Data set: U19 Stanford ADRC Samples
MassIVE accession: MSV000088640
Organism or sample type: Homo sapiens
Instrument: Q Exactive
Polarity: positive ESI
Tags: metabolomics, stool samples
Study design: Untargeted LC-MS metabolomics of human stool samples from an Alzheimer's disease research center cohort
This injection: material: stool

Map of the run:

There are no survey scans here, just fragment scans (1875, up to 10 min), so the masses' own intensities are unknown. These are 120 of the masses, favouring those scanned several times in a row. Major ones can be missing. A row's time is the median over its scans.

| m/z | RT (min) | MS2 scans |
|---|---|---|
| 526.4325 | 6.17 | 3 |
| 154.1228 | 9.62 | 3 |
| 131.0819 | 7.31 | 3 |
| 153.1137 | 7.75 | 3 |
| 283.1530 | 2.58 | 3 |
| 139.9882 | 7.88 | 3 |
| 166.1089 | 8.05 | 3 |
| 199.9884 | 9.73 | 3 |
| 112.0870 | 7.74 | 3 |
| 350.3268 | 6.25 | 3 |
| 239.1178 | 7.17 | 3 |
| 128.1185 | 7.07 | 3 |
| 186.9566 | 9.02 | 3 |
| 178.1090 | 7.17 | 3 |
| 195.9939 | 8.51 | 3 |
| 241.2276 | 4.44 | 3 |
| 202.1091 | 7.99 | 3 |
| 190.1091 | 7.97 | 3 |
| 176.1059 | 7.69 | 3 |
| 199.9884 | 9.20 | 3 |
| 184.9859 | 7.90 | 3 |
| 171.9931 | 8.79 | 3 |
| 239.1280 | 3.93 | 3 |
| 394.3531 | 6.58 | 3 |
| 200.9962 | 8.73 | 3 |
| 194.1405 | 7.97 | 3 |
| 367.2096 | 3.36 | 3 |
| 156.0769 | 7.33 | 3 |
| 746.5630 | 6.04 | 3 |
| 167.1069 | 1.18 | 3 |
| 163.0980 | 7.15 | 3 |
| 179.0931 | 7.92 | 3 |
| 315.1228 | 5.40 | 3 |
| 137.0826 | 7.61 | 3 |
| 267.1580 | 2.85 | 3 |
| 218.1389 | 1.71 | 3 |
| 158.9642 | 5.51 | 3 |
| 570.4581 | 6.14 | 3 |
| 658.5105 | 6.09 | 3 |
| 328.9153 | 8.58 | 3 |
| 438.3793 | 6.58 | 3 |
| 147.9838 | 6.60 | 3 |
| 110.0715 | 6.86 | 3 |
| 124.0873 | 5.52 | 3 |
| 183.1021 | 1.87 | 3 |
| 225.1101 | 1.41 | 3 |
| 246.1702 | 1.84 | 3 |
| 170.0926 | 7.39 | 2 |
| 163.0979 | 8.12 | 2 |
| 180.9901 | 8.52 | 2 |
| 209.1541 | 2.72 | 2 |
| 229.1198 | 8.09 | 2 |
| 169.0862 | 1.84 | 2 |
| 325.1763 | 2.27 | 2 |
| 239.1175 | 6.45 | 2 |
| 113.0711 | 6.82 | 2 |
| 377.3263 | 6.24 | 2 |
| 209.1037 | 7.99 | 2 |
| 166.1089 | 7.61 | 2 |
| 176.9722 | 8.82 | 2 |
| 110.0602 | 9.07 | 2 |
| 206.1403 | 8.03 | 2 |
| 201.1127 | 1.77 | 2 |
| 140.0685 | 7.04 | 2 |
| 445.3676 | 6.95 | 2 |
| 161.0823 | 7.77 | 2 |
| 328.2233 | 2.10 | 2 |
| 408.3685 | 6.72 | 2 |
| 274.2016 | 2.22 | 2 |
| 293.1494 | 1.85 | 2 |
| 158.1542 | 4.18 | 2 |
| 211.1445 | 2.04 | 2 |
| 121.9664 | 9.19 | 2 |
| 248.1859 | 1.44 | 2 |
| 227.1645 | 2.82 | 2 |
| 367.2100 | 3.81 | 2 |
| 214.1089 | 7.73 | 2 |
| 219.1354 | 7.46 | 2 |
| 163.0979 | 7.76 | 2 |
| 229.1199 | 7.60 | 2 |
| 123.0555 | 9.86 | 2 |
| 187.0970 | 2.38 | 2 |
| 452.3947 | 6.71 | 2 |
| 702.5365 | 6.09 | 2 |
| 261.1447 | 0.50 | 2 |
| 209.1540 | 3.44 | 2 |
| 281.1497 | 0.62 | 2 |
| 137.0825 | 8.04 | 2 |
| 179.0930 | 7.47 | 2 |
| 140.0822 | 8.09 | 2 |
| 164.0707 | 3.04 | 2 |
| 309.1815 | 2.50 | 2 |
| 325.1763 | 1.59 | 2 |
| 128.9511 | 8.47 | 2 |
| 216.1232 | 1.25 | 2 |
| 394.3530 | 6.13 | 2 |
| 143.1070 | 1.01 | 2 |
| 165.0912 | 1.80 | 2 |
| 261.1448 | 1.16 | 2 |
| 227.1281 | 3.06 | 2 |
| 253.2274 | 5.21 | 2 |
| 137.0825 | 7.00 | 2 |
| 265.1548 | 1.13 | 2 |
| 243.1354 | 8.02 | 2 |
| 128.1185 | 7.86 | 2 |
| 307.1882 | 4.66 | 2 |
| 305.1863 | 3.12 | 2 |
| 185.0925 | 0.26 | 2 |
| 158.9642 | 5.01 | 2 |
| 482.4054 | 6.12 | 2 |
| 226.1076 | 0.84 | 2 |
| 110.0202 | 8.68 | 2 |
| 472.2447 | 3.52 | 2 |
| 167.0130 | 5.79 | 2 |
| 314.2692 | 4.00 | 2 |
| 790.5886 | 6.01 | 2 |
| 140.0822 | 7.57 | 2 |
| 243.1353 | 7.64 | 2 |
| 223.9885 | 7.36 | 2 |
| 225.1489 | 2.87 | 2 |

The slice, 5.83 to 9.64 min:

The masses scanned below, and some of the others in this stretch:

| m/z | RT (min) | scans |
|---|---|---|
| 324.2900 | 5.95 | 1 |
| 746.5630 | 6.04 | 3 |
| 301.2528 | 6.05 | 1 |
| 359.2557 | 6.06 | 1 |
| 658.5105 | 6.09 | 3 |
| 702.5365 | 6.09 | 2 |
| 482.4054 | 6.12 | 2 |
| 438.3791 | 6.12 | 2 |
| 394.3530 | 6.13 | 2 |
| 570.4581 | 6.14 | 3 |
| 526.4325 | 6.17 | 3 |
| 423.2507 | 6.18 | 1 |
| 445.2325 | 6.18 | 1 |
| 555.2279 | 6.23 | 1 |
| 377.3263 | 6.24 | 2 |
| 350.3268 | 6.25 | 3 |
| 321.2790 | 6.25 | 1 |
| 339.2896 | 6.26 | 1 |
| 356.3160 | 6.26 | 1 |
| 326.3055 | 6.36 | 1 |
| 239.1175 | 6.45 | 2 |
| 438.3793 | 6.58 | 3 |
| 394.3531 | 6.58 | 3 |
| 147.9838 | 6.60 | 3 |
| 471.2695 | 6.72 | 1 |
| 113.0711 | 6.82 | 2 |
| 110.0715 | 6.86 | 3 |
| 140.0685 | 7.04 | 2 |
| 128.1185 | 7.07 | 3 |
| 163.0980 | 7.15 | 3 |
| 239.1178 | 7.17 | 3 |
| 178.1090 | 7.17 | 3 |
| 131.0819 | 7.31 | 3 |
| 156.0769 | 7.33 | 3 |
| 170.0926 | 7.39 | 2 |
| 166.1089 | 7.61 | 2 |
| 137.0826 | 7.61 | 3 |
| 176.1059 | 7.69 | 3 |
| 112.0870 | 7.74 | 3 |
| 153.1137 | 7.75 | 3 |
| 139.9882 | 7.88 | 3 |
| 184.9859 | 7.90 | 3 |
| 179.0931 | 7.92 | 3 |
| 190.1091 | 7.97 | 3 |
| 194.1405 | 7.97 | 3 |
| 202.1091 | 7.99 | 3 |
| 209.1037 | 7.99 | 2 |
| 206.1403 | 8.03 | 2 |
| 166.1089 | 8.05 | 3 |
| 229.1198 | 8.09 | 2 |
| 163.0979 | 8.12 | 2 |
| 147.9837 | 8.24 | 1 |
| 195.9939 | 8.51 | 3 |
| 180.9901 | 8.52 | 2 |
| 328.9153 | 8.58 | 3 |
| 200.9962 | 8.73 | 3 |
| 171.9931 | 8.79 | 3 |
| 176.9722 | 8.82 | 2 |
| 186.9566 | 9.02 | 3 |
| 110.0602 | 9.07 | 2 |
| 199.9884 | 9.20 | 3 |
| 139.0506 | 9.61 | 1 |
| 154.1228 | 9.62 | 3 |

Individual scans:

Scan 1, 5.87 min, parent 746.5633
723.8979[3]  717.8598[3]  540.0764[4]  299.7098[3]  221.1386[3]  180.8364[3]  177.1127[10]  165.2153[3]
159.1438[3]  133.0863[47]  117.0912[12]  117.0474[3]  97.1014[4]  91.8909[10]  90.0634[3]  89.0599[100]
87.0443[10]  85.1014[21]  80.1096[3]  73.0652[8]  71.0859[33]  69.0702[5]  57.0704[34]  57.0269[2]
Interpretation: C37H80NO13+; most likely C37H76O13 as [M+NH4]+. No structure assigned. Confidence 0.96. Class: Organooxygen compounds.
Peak formulas, by exact mass:
  m/z 177.1127 C8H17O4+
  m/z 133.0863 C6H13O3+
  m/z 117.0912 C6H13O2+
  m/z 97.1014 C7H13+
  m/z 89.0599 C4H9O2+
  m/z 87.0443 C4H7O2+
  m/z 85.1014 C6H13+
  m/z 73.0652 C4H9O+
  m/z 71.0859 C5H11+
  m/z 69.0702 C5H9+
  m/z 57.0704 C4H9+

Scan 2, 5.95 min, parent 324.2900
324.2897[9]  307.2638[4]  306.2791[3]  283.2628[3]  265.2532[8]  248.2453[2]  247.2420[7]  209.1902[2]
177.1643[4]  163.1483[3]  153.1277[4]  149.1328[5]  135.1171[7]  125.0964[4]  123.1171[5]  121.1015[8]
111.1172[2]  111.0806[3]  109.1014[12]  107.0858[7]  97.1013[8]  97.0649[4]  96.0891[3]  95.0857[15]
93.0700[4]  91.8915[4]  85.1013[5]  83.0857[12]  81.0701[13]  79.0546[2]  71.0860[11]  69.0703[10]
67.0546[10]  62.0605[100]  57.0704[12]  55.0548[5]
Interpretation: Lipid NAE 18:2 (C20H37NO2, [M+H]+); chains and positions are not fixed. Confidence 0.94.
Peak formulas, by exact mass:
  m/z 324.2897 precursor
  m/z 265.2532 C18H33O+ (loss of C2H5NO)
  m/z 247.2420 C18H31+ (loss of C2H7NO2)
  m/z 149.1328 C11H17+
  m/z 135.1171 C10H15+
  m/z 123.1171 C9H15+
  m/z 121.1015 C9H13+
  m/z 109.1014 C8H13+
  m/z 107.0858 C8H11+
  m/z 97.1013 C7H13+
  m/z 95.0857 C7H11+
  m/z 93.0700 C7H9+
  m/z 85.1013 C6H13+
  m/z 83.0857 C6H11+
  m/z 81.0701 C6H9+
  m/z 71.0860 C5H11+
  m/z 69.0703 C5H9+
  m/z 67.0546 C5H7+
  m/z 62.0605 C2H8NO+
  m/z 57.0704 C4H9+
  m/z 55.0548 C4H7+

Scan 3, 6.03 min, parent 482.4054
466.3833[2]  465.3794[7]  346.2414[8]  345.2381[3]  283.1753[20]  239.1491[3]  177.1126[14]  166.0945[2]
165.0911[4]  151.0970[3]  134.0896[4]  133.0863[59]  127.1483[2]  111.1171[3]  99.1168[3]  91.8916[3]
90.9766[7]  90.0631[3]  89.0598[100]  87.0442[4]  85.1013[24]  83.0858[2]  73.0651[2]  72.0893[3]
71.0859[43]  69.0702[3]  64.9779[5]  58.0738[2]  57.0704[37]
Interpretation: C25H56NO7+; most likely C25H52O7 as [M+NH4]+. No structure assigned. Confidence 0.99. Class: Organooxygen compounds.
Peak formulas, by exact mass:
  m/z 465.3794 C25H53O7+ (loss of NH3)
  m/z 283.1753 C12H27O7+
  m/z 85.1013 C6H13+
  m/z 71.0859 C5H11+
  m/z 57.0704 C4H9+

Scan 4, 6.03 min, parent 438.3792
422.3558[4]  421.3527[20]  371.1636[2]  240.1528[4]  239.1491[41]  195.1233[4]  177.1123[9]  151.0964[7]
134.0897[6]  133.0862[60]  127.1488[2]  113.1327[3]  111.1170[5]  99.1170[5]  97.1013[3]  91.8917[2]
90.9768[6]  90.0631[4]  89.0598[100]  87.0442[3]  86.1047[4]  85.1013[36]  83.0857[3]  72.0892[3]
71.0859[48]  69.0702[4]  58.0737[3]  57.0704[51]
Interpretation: C23H52NO6+; most likely C23H48O6 as [M+NH4]+. No structure assigned. Confidence 0.98. Class: Organooxygen compounds.
Peak formulas, by exact mass:
  m/z 421.3527 C23H49O6+ (loss of NH3)
  m/z 239.1491 C10H23O6+
  m/z 195.1233 C8H19O5+
  m/z 151.0964 C6H15O4+
  m/z 111.1170 C8H15+
  m/z 99.1170 C7H15+
  m/z 85.1013 C6H13+
  m/z 71.0859 C5H11+
  m/z 57.0704 C4H9+

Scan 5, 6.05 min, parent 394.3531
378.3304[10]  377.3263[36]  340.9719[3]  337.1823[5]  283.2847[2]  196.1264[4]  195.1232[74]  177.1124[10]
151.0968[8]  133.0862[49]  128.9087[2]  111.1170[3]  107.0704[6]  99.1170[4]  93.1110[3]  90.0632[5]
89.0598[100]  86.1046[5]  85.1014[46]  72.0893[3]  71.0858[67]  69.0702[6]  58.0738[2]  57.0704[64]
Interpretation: C21H48NO5+; most likely C21H44O5 as [M+NH4]+. No structure assigned. Confidence 0.99. Class: Organooxygen compounds.
Peak formulas, by exact mass:
  m/z 377.3263 C21H45O5+ (loss of NH3)
  m/z 195.1232 C8H19O5+
  m/z 151.0968 C6H15O4+
  m/z 107.0704 C4H11O3+
  m/z 99.1170 C7H15+
  m/z 85.1014 C6H13+
  m/z 71.0858 C5H11+
  m/z 69.0702 C5H9+
  m/z 57.0704 C4H9+

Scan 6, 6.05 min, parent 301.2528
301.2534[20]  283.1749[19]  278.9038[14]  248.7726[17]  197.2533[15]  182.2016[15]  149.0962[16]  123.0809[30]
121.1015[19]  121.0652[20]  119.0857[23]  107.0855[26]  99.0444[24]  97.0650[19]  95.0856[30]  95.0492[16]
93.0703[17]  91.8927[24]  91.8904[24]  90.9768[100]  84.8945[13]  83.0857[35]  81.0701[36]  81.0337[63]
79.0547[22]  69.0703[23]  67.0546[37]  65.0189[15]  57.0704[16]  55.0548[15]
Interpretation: Ion formula probably C21H33O+. Confidence 0.79.
Peak formulas, by exact mass:
  m/z 301.2534 precursor
  m/z 149.0962 C10H13O+
  m/z 123.0809 C8H11O+
  m/z 121.1015 C9H13+
  m/z 121.0652 C8H9O+
  m/z 119.0857 C9H11+
  m/z 107.0855 C8H11+
  m/z 97.0650 C6H9O+
  m/z 95.0856 C7H11+
  m/z 95.0492 C6H7O+
  m/z 93.0703 C7H9+
  m/z 83.0857 C6H11+
  m/z 81.0701 C6H9+
  m/z 81.0337 C5H5O+
  m/z 79.0547 C6H7+
  m/z 69.0703 C5H9+
  m/z 67.0546 C5H7+
  m/z 57.0704 C4H9+
  m/z 55.0548 C4H7+

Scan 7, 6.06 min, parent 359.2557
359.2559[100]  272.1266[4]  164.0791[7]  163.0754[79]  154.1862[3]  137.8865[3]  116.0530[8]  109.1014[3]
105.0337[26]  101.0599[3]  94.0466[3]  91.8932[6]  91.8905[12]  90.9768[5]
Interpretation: The ion is C21H36NaO3+. This ion alone may not settle the call. Confidence 0.94.
Peak formulas, by exact mass:
  m/z 359.2559 precursor
  m/z 163.0754 C10H11O2+
  m/z 109.1014 C8H13+
  m/z 105.0337 C7H5O+
  m/z 101.0599 C5H9O2+

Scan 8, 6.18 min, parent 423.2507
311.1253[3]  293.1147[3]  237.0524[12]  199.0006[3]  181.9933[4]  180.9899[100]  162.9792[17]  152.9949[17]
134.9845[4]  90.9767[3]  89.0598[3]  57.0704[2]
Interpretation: [M+H]+ of C20H39O7P, probably dibutyl 2-dibutoxyphosphorylbutanedioate, CCCCOC(=O)CC(C(=O)OCCCC)P(=O)(OCCCC)OCCCC. Confidence 0.75.
Ranked candidates for C20H39O7P [M+H]+:
  dibutyl 2-dibutoxyphosphorylbutanedioate, CCCCOC(=O)CC(C(=O)OCCCC)P(=O)(OCCCC)OCCCC (0.75)
  not listed (0.25)
Peak formulas, by exact mass:
  m/z 237.0524 C8H14O6P+
  m/z 180.9899 C4H6O6P+
  m/z 162.9792 C4H4O5P+
  m/z 152.9949 C3H6O5P+

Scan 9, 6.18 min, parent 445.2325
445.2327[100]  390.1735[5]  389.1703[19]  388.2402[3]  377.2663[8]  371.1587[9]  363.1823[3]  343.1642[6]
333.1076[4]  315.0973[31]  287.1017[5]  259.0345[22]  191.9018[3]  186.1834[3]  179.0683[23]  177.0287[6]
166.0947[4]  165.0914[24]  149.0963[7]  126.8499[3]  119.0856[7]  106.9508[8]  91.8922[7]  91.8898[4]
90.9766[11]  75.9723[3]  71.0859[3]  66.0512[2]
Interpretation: Elutes with scan 8, and the two masses fit one molecule, C20H39O7P, as [M+H]+ there and [M+Na]+ here. That would make the ion C20H39NaO7P+.
Ranked candidates for C20H39O7P [M+Na]+:
  dibutyl 2-dibutoxyphosphorylbutanedioate, CCCCOC(=O)CC(C(=O)OCCCC)P(=O)(OCCCC)OCCCC (0.35)
  CC(C)COC(=O)CC(C(=O)OCC(C)C)P(=O)(OCC(C)C)OCC(C)C (in silico) (0.04)
  not listed (0.61)
Peak formulas, by exact mass:
  m/z 445.2327 precursor
  m/z 389.1703 C16H31NaO7P+ (loss of C4H8)
  m/z 371.1587 C16H29NaO6P+ (loss of C4H10O)
  m/z 343.1642 C15H29NaO5P+
  m/z 333.1076 C12H23NaO7P+
  m/z 315.0973 C12H21NaO6P+
  m/z 287.1017 C11H21NaO5P+
  m/z 259.0345 C8H13NaO6P+
  m/z 179.0683 C8H12NaO3+
  m/z 177.0287 C4H11NaO4P+
  m/z 165.0914 C10H13O2+
  m/z 149.0963 C10H13O+
  m/z 119.0856 C9H11+
  m/z 71.0859 C5H11+

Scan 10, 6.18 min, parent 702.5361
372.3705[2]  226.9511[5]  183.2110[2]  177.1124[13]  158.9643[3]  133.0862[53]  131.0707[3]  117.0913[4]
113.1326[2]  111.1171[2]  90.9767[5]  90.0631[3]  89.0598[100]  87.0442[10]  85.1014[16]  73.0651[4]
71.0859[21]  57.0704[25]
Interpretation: C35H76NO12+; most likely C35H72O12 as [M+NH4]+. No structure assigned. Confidence 0.95. Class: Organooxygen compounds.
Peak formulas, by exact mass:
  m/z 177.1124 C8H17O4+
  m/z 133.0862 C6H13O3+
  m/z 117.0913 C6H13O2+
  m/z 89.0598 C4H9O2+
  m/z 87.0442 C4H7O2+
  m/z 85.1014 C6H13+
  m/z 73.0651 C4H9O+
  m/z 71.0859 C5H11+
  m/z 57.0704 C4H9+

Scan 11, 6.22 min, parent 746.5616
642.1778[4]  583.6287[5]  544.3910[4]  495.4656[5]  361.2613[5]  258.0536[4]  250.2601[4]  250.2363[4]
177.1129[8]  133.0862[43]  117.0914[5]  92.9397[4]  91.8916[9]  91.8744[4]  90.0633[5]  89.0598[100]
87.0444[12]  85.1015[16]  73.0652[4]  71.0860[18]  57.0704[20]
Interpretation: C37H80NO13+; most likely C37H76O13 as [M+NH4]+. No structure assigned. Confidence 0.95. Class: Organooxygen compounds.
Peak formulas, by exact mass:
  m/z 177.1129 C8H17O4+
  m/z 133.0862 C6H13O3+
  m/z 117.0914 C6H13O2+
  m/z 89.0598 C4H9O2+
  m/z 87.0444 C4H7O2+
  m/z 85.1015 C6H13+
  m/z 71.0860 C5H11+
  m/z 57.0704 C4H9+

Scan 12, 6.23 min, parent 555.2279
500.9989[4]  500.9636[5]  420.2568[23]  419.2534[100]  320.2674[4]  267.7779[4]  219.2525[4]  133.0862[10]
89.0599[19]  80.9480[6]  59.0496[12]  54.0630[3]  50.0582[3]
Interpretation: Fragments with one fitting formula: 133.0862 C6H13O3+, 89.0599 C4H9O2+, 59.0496 C3H7O+. Possible markers: 89.0599 (polyethylene glycol unit). No formula scored well. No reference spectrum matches.

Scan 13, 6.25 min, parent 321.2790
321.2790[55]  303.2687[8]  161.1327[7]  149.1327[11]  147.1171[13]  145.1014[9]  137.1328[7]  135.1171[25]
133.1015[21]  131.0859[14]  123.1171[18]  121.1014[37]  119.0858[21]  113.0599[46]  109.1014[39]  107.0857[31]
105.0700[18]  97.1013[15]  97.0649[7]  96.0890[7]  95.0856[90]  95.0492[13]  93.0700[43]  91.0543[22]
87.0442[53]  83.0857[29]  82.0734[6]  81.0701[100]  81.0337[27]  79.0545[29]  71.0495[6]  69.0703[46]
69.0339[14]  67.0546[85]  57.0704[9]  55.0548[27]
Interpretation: The ion is C21H37O2+. Confidence 1.00.
Peak formulas, by exact mass:
  m/z 321.2790 precursor
  m/z 303.2687 C21H35O+ (loss of H2O)
  m/z 161.1327 C12H17+
  m/z 149.1327 C11H17+
  m/z 147.1171 C11H15+
  m/z 145.1014 C11H13+
  m/z 137.1328 C10H17+
  m/z 135.1171 C10H15+
  m/z 133.1015 C10H13+
  m/z 131.0859 C10H11+
  m/z 123.1171 C9H15+
  m/z 121.1014 C9H13+
  m/z 119.0858 C9H11+
  m/z 113.0599 C6H9O2+
  m/z 109.1014 C8H13+
  m/z 107.0857 C8H11+
  m/z 105.0700 C8H9+
  m/z 97.1013 C7H13+
  m/z 97.0649 C6H9O+
  m/z 95.0856 C7H11+
  m/z 95.0492 C6H7O+
  m/z 93.0700 C7H9+
  m/z 91.0543 C7H7+
  m/z 87.0442 C4H7O2+
  m/z 83.0857 C6H11+
  m/z 81.0701 C6H9+
  m/z 81.0337 C5H5O+
  m/z 79.0545 C6H7+
  m/z 71.0495 C4H7O+
  m/z 69.0703 C5H9+
  m/z 69.0339 C4H5O+
  m/z 67.0546 C5H7+
  m/z 57.0704 C4H9+
  m/z 55.0548 C4H7+

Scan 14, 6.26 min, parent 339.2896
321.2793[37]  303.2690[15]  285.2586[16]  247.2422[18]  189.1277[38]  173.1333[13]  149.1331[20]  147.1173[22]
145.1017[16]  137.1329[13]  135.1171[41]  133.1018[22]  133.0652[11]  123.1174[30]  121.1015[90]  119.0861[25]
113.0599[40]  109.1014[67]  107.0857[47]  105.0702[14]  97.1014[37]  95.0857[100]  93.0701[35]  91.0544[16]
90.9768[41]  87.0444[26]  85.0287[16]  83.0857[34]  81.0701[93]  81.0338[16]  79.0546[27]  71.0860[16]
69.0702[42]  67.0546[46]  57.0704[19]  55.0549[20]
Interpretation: The ion is C21H39O3+. Confidence 1.00.
Peak formulas, by exact mass:
  m/z 321.2793 C21H37O2+ (loss of H2O)
  m/z 303.2690 C21H35O+ (loss of 2 H2O)
  m/z 285.2586 C21H33+ (loss of 3 H2O)
  m/z 247.2422 C18H31+ (loss of C3H8O3)
  m/z 173.1333 C13H17+
  m/z 149.1331 C11H17+
  m/z 147.1173 C11H15+
  m/z 145.1017 C11H13+
  m/z 137.1329 C10H17+
  m/z 135.1171 C10H15+
  m/z 133.1018 C10H13+
  m/z 133.0652 C9H9O+
  m/z 123.1174 C9H15+
  m/z 121.1015 C9H13+
  m/z 119.0861 C9H11+
  m/z 113.0599 C6H9O2+
  m/z 109.1014 C8H13+
  m/z 107.0857 C8H11+
  m/z 105.0702 C8H9+
  m/z 97.1014 C7H13+
  m/z 95.0857 C7H11+
  m/z 93.0701 C7H9+
  m/z 91.0544 C7H7+
  m/z 87.0444 C4H7O2+
  m/z 85.0287 C4H5O2+
  m/z 83.0857 C6H11+
  m/z 81.0701 C6H9+
  m/z 81.0338 C5H5O+
  m/z 79.0546 C6H7+
  m/z 71.0860 C5H11+
  m/z 69.0702 C5H9+
  m/z 67.0546 C5H7+
  m/z 57.0704 C4H9+
  m/z 55.0549 C4H7+

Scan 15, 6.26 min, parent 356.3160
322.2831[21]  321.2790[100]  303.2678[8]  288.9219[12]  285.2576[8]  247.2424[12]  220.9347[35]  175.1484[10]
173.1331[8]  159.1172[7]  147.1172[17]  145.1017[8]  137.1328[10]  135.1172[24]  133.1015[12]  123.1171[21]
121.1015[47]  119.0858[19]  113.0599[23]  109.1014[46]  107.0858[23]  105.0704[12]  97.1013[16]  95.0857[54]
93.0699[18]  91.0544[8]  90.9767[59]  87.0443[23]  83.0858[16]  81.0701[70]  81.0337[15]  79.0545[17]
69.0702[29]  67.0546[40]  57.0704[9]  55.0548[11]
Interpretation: C21H42NO3+; most likely C21H38O3 as [M+NH4]+. No structure assigned. Confidence 0.94.
Ranked candidates for C21H38O3 [M+NH4]+:
  1,2-dihydroxyhenicosa-12,15-dien-4-one, CCCCCC=CCC=CCCCCCCCC(=O)CC(O)CO (0.10)
  18-oxononadec-11-en-7-yl acetate, CCCCCCC(CCCC=CCCCCCC(C)=O)OC(C)=O (0.04)
  not listed (0.86)
Peak formulas, by exact mass:
  m/z 321.2790 C21H37O2+ (loss of H2O + NH3)
  m/z 303.2678 C21H35O+ (loss of 2 H2O + NH3)
  m/z 285.2576 C21H33+
  m/z 247.2424 C18H31+
  m/z 175.1484 C13H19+
  m/z 173.1331 C13H17+
  m/z 159.1172 C12H15+
  m/z 147.1172 C11H15+
  m/z 145.1017 C11H13+
  m/z 137.1328 C10H17+
  m/z 135.1172 C10H15+
  m/z 133.1015 C10H13+
  m/z 123.1171 C9H15+
  m/z 121.1015 C9H13+
  m/z 119.0858 C9H11+
  m/z 113.0599 C6H9O2+
  m/z 109.1014 C8H13+
  m/z 107.0858 C8H11+
  m/z 105.0704 C8H9+
  m/z 97.1013 C7H13+
  m/z 95.0857 C7H11+
  m/z 93.0699 C7H9+
  m/z 91.0544 C7H7+
  m/z 87.0443 C4H7O2+
  m/z 83.0858 C6H11+
  m/z 81.0701 C6H9+
  m/z 81.0337 C5H5O+
  m/z 79.0545 C6H7+
  m/z 69.0702 C5H9+
  m/z 67.0546 C5H7+
  m/z 57.0704 C4H9+
  m/z 55.0548 C4H7+

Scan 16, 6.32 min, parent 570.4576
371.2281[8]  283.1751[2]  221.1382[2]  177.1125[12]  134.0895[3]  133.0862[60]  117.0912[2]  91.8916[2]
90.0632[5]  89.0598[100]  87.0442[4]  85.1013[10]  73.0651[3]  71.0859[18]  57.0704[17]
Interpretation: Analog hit: Polidocanol | CCCCCCCCCCCCOCCOCCOCCOCCOCCOCCOCCOCCOCCO | [M+NH4]+ | delta -30.0106 | -CH2O. That gives C29H60O9 ([M+NH4]+). The scaffold is a hypothesis.
Peak formulas, by exact mass:
  m/z 283.1751 C12H27O7+
  m/z 221.1382 C10H21O5+
  m/z 177.1125 C8H17O4+
  m/z 133.0862 C6H13O3+
  m/z 117.0912 C6H13O2+
  m/z 89.0598 C4H9O2+
  m/z 87.0442 C4H7O2+
  m/z 85.1013 C6H13+
  m/z 73.0651 C4H9O+
  m/z 71.0859 C5H11+
  m/z 57.0704 C4H9+

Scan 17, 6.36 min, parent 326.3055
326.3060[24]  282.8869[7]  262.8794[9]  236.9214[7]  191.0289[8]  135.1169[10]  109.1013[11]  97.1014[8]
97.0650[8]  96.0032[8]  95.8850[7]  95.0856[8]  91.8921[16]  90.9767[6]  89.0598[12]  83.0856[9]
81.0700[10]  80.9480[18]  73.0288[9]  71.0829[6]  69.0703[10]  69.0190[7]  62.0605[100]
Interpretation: Level 3: NAE 18:1 | C20H39NO2 | [M+H]+.
Peak formulas, by exact mass:
  m/z 326.3060 precursor
  m/z 135.1169 C10H15+
  m/z 109.1013 C8H13+
  m/z 97.1014 C7H13+
  m/z 97.0650 C6H9O+
  m/z 95.0856 C7H11+
  m/z 83.0856 C6H11+
  m/z 81.0700 C6H9+
  m/z 73.0288 C3H5O2+
  m/z 69.0703 C5H9+
  m/z 62.0605 C2H8NO+

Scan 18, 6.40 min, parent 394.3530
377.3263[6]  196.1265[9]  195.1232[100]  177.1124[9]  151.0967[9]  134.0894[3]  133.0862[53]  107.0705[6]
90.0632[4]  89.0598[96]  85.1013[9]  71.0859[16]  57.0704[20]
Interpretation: C21H48NO5+; most likely C21H44O5 as [M+NH4]+. No structure assigned. Confidence 0.99. Class: Organooxygen compounds.
Peak formulas, by exact mass:
  m/z 377.3263 C21H45O5+ (loss of NH3)
  m/z 195.1232 C8H19O5+
  m/z 151.0967 C6H15O4+
  m/z 107.0705 C4H11O3+
  m/z 85.1013 C6H13+
  m/z 71.0859 C5H11+
  m/z 57.0704 C4H9+

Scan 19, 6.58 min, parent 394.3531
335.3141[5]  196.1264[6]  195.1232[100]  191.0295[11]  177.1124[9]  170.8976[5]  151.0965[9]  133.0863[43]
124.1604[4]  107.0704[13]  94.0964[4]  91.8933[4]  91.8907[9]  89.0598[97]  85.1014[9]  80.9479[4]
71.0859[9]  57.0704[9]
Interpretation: C21H48NO5+; most likely C21H44O5 as [M+NH4]+. No structure assigned. Confidence 0.97. Class: Organooxygen compounds.
Ranked candidates for C21H44O5 [M+NH4]+:
  2-[2-[2-(2-tridecoxyethoxy)ethoxy]ethoxy]ethanol, CCCCCCCCCCCCCOCCOCCOCCOCCO (0.13)
  2-[2-[2-(2-tridecan-7-yloxyethoxy)ethoxy]ethoxy]ethanol, CCCCCCC(CCCCCC)OCCOCCOCCOCCO (0.06)
  CCCCCCCCCCCC(C)OCCOCCOCCOCCO (in silico) (0.04)
  not listed (0.77)
Peak formulas, by exact mass:
  m/z 195.1232 C8H19O5+
  m/z 151.0965 C6H15O4+
  m/z 107.0704 C4H11O3+
  m/z 85.1014 C6H13+
  m/z 71.0859 C5H11+
  m/z 57.0704 C4H9+

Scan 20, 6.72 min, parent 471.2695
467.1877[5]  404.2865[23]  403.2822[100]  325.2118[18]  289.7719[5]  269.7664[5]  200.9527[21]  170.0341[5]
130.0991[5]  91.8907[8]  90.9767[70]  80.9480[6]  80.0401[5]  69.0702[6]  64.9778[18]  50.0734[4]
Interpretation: Neutral losses: C6H10O4 to 325.2118. Fragments with one fitting formula: 69.0702 C5H9+. No formula scored well. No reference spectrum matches.

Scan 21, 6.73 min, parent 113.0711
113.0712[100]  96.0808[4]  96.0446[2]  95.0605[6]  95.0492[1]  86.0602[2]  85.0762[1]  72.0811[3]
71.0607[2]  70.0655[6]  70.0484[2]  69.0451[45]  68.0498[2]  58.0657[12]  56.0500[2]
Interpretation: C5H9N2O+; most likely C5H8N2O as [M+H]+. No structure assigned. Confidence 0.84.
Ranked candidates for C5H8N2O [M+H]+:
  OCCn1ccnc1 (0.25)
  not listed (0.75)
Peak formulas, by exact mass:
  m/z 113.0712 precursor
  m/z 96.0446 C5H6NO+ (loss of NH3)
  m/z 95.0605 C5H7N2+ (loss of H2O)
  m/z 71.0607 C3H7N2+ (loss of C2H2O)
  m/z 70.0655 C4H8N+ (loss of HNCO)
  m/z 69.0451 C3H5N2+ (loss of C2H4O)
  m/z 68.0498 C4H6N+ (loss of CH3NO)
  m/z 58.0657 C3H8N+ (loss of C2HNO)

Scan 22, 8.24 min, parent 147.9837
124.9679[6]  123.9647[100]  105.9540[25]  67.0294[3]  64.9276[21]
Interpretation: Reads as inorganic or metal-containing ion. Confidence 0.80.

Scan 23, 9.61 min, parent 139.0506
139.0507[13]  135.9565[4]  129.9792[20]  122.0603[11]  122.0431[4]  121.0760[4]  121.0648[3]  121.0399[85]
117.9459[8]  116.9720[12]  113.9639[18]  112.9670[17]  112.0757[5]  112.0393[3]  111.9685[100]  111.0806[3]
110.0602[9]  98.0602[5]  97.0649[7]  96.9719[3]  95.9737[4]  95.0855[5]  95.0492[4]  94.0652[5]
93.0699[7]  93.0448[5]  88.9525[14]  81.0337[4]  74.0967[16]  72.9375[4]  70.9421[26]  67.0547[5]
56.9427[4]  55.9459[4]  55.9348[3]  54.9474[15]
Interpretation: C6H7N2O2+; most likely C6H6N2O2 as [M+H]+. No structure assigned. Some main peaks are unassigned, so the spectrum may be mixed.

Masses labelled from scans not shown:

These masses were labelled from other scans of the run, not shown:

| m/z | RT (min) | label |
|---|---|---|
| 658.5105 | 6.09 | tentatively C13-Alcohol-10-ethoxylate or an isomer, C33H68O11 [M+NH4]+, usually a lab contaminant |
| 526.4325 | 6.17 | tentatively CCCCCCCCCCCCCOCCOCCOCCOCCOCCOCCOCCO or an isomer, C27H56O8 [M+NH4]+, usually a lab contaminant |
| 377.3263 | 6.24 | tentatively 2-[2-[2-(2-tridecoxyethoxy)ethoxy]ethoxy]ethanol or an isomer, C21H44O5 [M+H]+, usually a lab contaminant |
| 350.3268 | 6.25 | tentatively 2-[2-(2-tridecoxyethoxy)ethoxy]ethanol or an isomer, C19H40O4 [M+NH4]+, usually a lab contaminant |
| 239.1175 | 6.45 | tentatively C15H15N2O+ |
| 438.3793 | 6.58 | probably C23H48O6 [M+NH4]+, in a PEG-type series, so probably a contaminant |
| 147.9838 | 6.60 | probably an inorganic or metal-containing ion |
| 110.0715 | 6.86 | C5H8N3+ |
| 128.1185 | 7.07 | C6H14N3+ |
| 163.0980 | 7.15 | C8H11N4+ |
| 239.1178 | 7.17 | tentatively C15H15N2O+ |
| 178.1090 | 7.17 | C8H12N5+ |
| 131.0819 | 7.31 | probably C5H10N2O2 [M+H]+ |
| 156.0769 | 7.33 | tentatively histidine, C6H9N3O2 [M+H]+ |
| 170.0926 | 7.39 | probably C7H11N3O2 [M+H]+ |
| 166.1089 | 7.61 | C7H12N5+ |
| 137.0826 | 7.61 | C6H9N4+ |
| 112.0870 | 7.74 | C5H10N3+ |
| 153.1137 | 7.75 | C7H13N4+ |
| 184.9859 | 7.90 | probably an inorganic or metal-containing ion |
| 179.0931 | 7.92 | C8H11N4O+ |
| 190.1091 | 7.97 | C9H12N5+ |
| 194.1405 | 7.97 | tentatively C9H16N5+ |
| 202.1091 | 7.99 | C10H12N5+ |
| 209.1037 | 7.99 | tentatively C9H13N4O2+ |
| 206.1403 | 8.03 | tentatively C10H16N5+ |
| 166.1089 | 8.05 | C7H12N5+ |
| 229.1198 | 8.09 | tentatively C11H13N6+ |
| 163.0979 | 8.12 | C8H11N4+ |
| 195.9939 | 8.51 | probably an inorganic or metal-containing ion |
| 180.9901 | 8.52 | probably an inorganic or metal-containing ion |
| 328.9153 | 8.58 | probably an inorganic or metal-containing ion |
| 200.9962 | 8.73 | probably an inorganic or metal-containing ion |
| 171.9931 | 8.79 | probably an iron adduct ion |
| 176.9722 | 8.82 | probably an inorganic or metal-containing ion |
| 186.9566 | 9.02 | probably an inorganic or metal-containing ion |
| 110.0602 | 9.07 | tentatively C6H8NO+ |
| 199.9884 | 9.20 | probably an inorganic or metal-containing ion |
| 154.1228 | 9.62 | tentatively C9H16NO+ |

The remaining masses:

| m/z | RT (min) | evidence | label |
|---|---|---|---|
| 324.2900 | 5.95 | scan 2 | NAE 18:2, C20H37NO2 [M+H]+ |
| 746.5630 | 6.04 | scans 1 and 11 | probably C37H76O13 [M+NH4]+ |
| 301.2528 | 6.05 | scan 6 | tentatively C21H33O+ |
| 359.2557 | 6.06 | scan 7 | probably C21H36NaO3+ |
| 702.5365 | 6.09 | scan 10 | probably C35H72O12 [M+NH4]+ |
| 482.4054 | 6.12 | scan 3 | probably C25H52O7 [M+NH4]+, in a PEG-type series, so probably a contaminant |
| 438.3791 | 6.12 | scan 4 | probably C23H48O6 [M+NH4]+, in a PEG-type series, so probably a contaminant |
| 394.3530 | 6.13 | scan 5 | probably C21H44O5 [M+NH4]+, in a PEG-type series, so probably a contaminant |
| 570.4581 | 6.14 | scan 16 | probably C29H60O9 [M+NH4]+, in a PEG-type series, so probably a contaminant |
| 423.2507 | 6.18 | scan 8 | likely dibutyl 2-dibutoxyphosphorylbutanedioate, C20H39O7P [M+H]+, usually a lab contaminant |
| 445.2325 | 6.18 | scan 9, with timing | probably [M+Na]+ of the molecule that gives 423.2507 (likely dibutyl 2-dibutoxyphosphorylbutanedioate), usually a lab contaminant |
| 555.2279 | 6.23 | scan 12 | unlabelled |
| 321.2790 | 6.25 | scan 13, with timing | probably [M+H-H2O]+ of the molecule that gives 356.3160 (C21H38O3) |
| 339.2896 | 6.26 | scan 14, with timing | probably [M+H]+ of the molecule that gives 356.3160 (C21H38O3) |
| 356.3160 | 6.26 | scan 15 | probably C21H38O3 [M+NH4]+ |
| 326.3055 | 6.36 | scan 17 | NAE 18:1, C20H39NO2 [M+H]+ |
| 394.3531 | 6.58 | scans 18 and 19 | probably C21H44O5 [M+NH4]+, in a PEG-type series, so probably a contaminant |
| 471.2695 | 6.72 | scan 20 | unlabelled |
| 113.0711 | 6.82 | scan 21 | probably C5H8N2O [M+H]+ |
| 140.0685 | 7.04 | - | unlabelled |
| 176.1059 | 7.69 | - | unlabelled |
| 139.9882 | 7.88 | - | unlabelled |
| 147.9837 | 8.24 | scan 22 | probably an inorganic or metal-containing ion |
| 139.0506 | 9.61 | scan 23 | probably C6H6N2O2 [M+H]+ (the spectrum may be mixed) |

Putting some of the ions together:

- At 6.18 min, 2 masses probably come from one molecule, likely dibutyl 2-dibutoxyphosphorylbutanedioate (C20H39O7P), usually a lab contaminant: 423.2507 [M+H]+ and 445.2325 [M+Na]+.
- At 6.26 min, 3 masses probably come from one molecule, C21H38O3: 356.3160 [M+NH4]+, 339.2896 [M+H]+ and 321.2790 [M+H-H2O]+.